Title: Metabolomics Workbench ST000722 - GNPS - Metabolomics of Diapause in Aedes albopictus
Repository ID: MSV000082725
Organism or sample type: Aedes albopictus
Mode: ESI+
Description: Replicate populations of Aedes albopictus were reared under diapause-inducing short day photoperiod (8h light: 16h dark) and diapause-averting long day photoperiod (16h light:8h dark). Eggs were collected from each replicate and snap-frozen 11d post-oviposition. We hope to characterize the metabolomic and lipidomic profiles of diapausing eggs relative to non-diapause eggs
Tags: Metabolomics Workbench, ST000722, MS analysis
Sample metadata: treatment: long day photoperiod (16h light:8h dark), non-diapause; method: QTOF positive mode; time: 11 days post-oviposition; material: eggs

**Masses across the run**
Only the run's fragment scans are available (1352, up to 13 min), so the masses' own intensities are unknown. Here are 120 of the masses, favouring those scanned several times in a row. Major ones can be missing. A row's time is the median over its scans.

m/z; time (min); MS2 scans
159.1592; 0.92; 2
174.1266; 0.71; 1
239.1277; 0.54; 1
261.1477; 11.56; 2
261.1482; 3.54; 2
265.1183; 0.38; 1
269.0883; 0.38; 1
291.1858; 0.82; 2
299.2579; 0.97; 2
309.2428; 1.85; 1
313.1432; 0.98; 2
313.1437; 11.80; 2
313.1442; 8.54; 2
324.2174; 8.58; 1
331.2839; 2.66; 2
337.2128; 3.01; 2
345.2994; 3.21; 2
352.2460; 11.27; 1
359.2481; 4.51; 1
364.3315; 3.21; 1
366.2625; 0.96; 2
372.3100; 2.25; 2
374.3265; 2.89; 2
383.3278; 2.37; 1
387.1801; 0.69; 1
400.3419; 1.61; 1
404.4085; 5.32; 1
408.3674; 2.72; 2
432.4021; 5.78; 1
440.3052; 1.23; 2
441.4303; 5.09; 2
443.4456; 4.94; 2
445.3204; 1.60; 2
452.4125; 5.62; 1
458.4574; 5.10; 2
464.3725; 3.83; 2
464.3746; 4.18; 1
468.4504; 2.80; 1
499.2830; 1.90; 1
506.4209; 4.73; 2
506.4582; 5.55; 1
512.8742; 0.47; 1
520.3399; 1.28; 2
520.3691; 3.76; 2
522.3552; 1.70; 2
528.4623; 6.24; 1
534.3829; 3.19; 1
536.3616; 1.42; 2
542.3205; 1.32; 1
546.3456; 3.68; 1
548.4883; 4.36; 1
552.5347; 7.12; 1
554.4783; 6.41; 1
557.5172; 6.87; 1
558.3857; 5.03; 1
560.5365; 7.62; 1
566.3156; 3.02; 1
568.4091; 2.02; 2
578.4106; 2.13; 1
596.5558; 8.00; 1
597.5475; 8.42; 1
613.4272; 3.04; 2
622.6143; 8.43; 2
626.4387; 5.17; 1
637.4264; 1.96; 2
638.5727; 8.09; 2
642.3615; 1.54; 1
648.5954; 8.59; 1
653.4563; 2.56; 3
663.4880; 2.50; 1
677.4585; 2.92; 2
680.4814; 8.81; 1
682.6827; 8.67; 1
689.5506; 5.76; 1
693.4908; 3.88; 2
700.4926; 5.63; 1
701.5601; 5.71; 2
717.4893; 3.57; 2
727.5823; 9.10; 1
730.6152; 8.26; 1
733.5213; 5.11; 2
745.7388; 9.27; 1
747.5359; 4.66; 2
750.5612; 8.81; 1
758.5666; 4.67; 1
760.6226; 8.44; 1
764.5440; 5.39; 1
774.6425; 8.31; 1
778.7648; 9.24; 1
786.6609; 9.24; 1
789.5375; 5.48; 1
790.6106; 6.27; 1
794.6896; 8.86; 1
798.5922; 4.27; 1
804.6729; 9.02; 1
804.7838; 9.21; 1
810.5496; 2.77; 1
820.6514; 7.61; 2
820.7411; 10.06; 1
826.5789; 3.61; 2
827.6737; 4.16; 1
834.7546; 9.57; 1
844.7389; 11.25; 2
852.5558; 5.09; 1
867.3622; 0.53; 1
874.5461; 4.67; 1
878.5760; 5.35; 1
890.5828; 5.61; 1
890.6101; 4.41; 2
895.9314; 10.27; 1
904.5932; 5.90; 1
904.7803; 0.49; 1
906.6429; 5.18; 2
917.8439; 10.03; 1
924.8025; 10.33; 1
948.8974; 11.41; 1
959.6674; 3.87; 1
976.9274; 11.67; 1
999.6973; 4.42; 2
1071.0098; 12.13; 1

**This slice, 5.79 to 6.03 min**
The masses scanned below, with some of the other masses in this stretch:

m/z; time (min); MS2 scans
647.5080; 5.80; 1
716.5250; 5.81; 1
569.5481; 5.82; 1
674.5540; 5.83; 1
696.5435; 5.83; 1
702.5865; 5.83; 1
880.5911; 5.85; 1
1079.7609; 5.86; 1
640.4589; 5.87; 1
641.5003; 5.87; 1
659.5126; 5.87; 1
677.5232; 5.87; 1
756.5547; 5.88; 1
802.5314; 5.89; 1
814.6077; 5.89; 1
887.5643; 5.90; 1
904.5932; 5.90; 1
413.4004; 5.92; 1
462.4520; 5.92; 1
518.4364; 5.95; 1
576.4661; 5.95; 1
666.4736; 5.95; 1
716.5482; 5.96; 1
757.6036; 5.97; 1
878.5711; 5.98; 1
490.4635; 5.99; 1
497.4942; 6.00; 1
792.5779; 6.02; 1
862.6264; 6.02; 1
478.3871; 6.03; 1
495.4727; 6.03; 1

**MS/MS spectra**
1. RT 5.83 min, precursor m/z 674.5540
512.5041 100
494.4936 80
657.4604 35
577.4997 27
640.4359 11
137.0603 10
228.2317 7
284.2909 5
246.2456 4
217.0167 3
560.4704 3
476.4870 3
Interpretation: Tentatively the lipid HexCer 32:0;O2 (C38H75NO8, [M+H]+).
Peak assignments: m/z 137.0603 C8H9O2+; m/z 228.2317 C14H30NO+; m/z 494.4936 C32H64NO2+ loss of C6H12O6; m/z 512.5041 C32H66NO3+ loss of C6H10O5; m/z 577.4997 C33H69O7+ loss of C5H7NO

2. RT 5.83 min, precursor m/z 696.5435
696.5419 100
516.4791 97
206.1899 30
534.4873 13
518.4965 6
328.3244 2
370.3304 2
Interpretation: Composition C38H75NNaO8+; not identified further. Another ion of the same compound would help confirm this.

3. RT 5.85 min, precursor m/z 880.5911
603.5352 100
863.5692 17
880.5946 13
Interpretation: Ion C45H87NO13P+, likely [M+NH4]+ of C45H83O13P; structure open. Class: Glycerophospholipids.
Peak assignments: m/z 603.5352 C39H71O4+; m/z 880.5946 C45H87NO13P+ precursor

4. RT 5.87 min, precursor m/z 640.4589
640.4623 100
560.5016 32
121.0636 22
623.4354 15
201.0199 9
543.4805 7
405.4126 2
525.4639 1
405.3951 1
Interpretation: Ion C36H66NO6S+, likely [M+H]+ of C36H65NO6S; structure open.
Peak assignments: m/z 121.0636 C8H9O+; m/z 201.0199 C8H9O4S+; m/z 560.5016 C36H66NO3+ loss of SO3; m/z 623.4354 C36H63O6S+ loss of NH3; m/z 640.4623 C36H66NO6S+ precursor
Possible structures for C36H65NO6S [M+H]+ (probability): O=C(CCCCCCCCCCCCCCCCCCCCCCCCCCCO)NCCc1ccc(OS(=O)(=O)O)cc1 (in silico): 0.20; something else: 0.80

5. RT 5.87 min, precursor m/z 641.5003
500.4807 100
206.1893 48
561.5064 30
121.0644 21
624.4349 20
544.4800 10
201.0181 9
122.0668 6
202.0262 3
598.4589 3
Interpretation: Tentatively the lipid PE-Cer 34:2;O2 (C36H71N2O6P, [M+H-H2O]+). Another ion of the same compound would help confirm this.
Peak assignments: m/z 121.0644 C8H9O+; m/z 206.1893 C14H24N+; m/z 500.4807 C34H62NO+ loss of C2H8NO4P

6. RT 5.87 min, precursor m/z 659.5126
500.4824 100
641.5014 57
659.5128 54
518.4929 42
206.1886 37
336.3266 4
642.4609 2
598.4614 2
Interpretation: Appears at about the same time as scan 5, and together they fit one molecule, C36H71N2O6P, as [M+H-H2O]+ there and [M+H]+ here. Tentatively the lipid PE-Cer 34:2;O2 (C36H71N2O6P, [M+H]+).
Peak assignments: m/z 206.1886 C14H24N+; m/z 500.4824 C34H62NO+; m/z 518.4929 C34H64NO2+ loss of C2H8NO4P; m/z 641.5014 C36H70N2O5P+ loss of H2O; m/z 659.5128 C36H72N2O6P+ precursor

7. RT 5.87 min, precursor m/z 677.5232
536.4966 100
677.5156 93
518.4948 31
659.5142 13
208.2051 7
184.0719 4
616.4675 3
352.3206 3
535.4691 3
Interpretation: Tentative formulas, best first: C36H74N2O7P+, score 0.63. The first would be C36H73N2O7P as [M+H]+. Assuming C36H74N2O7P+: fragment formulas: 659.5142 C36H72N2O6P+, 518.4948 C34H64NO2+, 208.2051 C14H26N+, 184.0719 C5H15NO4P+. Losses from the precursor: H2O to 659.5142.

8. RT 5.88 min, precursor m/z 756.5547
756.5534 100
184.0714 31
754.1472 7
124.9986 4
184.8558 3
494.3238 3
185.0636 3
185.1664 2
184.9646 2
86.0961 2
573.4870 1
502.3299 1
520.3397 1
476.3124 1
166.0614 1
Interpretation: Level 3: PC 34:3 | C42H78NO8P | [M+H]+. Sum composition; the individual chains are not resolved.
Peak assignments: m/z 86.0961 C5H12N+; m/z 124.9986 C2H6O4P+; m/z 494.3238 C24H49NO7P+; m/z 573.4870 C37H65O4+ loss of C5H14NO4P; m/z 756.5534 C42H79NO8P+ precursor

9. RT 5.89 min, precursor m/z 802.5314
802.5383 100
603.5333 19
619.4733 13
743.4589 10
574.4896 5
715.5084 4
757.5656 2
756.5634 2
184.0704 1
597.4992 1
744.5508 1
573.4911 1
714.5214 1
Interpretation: Lipid PC 36:5 (C44H78NO8P, [M+Na]+); chains and positions are not fixed.
Peak assignments: m/z 619.4733 C41H63O4+; m/z 743.4589 C41H69NaO8P+ loss of C3H9N; m/z 802.5383 C44H78NNaO8P+ precursor

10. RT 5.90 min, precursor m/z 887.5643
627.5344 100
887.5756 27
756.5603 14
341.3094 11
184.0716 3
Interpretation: Ion C47H84O13P+, likely [M+H]+ of C47H83O13P; structure open. Class: Glycerophospholipids.
Peak assignments: m/z 627.5344 C41H71O4+

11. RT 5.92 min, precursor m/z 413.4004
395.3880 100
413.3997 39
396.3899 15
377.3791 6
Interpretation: Ion formula probably C26H53O3+.
Peak assignments: m/z 377.3791 C26H49O+ loss of 2 H2O; m/z 395.3880 C26H51O2+ loss of H2O; m/z 413.3997 C26H53O3+ precursor

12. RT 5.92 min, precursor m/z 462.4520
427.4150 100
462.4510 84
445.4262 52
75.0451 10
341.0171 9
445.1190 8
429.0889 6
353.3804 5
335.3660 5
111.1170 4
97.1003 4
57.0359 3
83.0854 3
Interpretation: Ion C27H60NO4+, likely [M+NH4]+ of C27H56O4; structure open.
Peak assignments: m/z 111.1170 C8H15+; m/z 335.3660 C24H47+; m/z 427.4150 C27H55O3+ loss of H2O + NH3; m/z 445.4262 C27H57O4+ loss of NH3; m/z 462.4510 C27H60NO4+ precursor
Possible structures for C27H56O4 [M+NH4]+ (probability): CCCCCCCCCCCCCCCCCCCCCCC(O)COCC(O)CO (in silico): 0.18; something else: 0.82

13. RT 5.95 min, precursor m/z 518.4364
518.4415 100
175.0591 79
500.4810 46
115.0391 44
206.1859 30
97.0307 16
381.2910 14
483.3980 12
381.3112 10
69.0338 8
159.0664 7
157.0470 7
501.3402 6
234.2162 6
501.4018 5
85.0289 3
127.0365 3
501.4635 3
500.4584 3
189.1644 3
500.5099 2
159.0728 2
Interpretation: Losses from the precursor: H2O + NH3 to 483.3980. Fragments with one fitting formula: 115.0391 C5H7O3+, 69.0338 C4H5O+.

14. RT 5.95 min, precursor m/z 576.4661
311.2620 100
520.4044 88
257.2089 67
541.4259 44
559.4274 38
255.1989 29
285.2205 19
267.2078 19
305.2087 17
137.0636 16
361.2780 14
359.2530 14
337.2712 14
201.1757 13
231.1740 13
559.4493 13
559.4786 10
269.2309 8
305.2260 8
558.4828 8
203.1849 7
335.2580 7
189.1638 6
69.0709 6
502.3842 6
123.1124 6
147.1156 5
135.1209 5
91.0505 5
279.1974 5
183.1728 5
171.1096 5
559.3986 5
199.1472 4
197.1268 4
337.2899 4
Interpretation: Losses from the precursor: H2O + NH3 to 541.4259, C4H8 to 520.4044. Fragments with one fitting formula: 69.0709 C5H9+.

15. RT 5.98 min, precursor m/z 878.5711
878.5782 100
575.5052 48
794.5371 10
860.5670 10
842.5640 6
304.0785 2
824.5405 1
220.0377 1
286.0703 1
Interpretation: Tentatively CCCCCC=CCC=CCCCCCCCC(=O)OC(COC(=O)CCCCCCCCCCCCCCC)COP(=O)(O)OCCNCC1(O)OCC(O)C(O)C1O or a related isomer (C45H84NO13P, [M+H]+). Class: Glycerophospholipids.
Peak assignments: m/z 304.0785 C8H19NO9P+; m/z 575.5052 C37H67O4+; m/z 860.5670 C45H83NO12P+ loss of H2O; m/z 878.5782 C45H85NO13P+ precursor
Possible structures for C45H84NO13P [M+H]+ (probability): CCCCCC=CCC=CCCCCCCCC(=O)OC(COC(=O)CCCCCCCCCCCCCCC)COP(=O)(O)OCCNCC1(O)OCC(O)C(O)C1O: 0.41; CCCCCC=CCC=CCCCCCCCC(=O)OC(COC(=O)CCCCCCCCCCCCCCC)COP(=O)(O)OCCNC1OC(CO)C(O)C(O)C1O: 0.03; something else: 0.56

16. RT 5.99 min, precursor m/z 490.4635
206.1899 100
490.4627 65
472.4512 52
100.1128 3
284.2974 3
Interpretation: The ion is best explained as C32H60NO2+.
Peak assignments: m/z 206.1899 C14H24N+; m/z 472.4512 C32H58NO+ loss of H2O; m/z 490.4627 C32H60NO2+ precursor

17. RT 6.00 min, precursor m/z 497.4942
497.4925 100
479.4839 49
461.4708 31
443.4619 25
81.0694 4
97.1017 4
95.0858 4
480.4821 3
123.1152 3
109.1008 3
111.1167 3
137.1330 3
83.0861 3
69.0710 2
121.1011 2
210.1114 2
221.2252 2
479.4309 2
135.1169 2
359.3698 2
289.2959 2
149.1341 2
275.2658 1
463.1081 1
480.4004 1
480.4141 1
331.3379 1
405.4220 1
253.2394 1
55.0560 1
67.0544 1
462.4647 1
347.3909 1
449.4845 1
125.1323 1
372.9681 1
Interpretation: Ion C32H65O3+; neutral C32H64O3, RDBE 1; structure open.
Peak assignments: m/z 81.0694 C6H9+; m/z 83.0861 C6H11+; m/z 95.0858 C7H11+; m/z 97.1017 C7H13+; m/z 109.1008 C8H13+; m/z 111.1167 C8H15+; m/z 121.1011 C9H13+; m/z 137.1330 C10H17+; m/z 443.4619 C32H59+ loss of 3 H2O; m/z 461.4708 C32H61O+ loss of 2 H2O; m/z 479.4839 C32H63O2+ loss of H2O; m/z 497.4925 C32H65O3+ precursor

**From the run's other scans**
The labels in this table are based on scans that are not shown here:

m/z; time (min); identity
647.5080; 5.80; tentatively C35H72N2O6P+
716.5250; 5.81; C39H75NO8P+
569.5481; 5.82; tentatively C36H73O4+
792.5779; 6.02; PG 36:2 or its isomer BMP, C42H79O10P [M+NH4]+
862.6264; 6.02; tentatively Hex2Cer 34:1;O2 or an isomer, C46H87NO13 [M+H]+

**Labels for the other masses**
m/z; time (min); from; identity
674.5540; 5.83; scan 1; tentatively HexCer 32:0;O2, C38H75NO8 [M+H]+
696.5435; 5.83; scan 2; probably C38H75NNaO8+
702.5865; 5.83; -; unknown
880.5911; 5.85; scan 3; probably C45H83O13P [M+NH4]+
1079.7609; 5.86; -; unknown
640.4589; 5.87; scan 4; probably C36H65NO6S [M+H]+
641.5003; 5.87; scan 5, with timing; probably [M+H-H2O]+ of the molecule that gives 659.5126 (tentatively PE-Cer 34:2;O2)
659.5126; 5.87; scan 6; tentatively PE-Cer 34:2;O2, C36H71N2O6P [M+H]+
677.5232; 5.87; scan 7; unknown
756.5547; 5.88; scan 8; PC 34:3, C42H78NO8P [M+H]+
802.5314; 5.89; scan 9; PC 36:5, C44H78NO8P [M+Na]+
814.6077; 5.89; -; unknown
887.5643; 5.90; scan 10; probably C47H83O13P [M+H]+
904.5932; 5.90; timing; probably [M+NH4]+ of the molecule that gives 887.5643 (C47H83O13P)
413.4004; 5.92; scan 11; tentatively C26H53O3+
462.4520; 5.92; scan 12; probably C27H56O4 [M+NH4]+
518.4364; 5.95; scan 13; unknown
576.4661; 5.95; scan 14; unknown
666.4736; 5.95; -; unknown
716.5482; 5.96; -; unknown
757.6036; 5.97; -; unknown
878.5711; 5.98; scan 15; tentatively CCCCCC=CCC=CCCCCCCCC(=O)OC(COC(=O)CCCCCCCCCCCCCCC)COP(=O)(O)OCCNCC1(O)OCC(O)C(O)C1O or an isomer, C45H84NO13P [M+H]+
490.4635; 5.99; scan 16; C32H60NO2+
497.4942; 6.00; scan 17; C32H65O3+
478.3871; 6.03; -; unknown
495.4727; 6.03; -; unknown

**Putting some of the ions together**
- At 5.87 min, 2 masses probably come from one molecule, tentatively PE-Cer 34:2;O2 (C36H71N2O6P): 659.5126 [M+H]+ and 641.5003 [M+H-H2O]+.
- At 5.90 min, 2 masses probably come from one molecule, C47H83O13P: 887.5643 [M+H]+ and 904.5932 [M+NH4]+.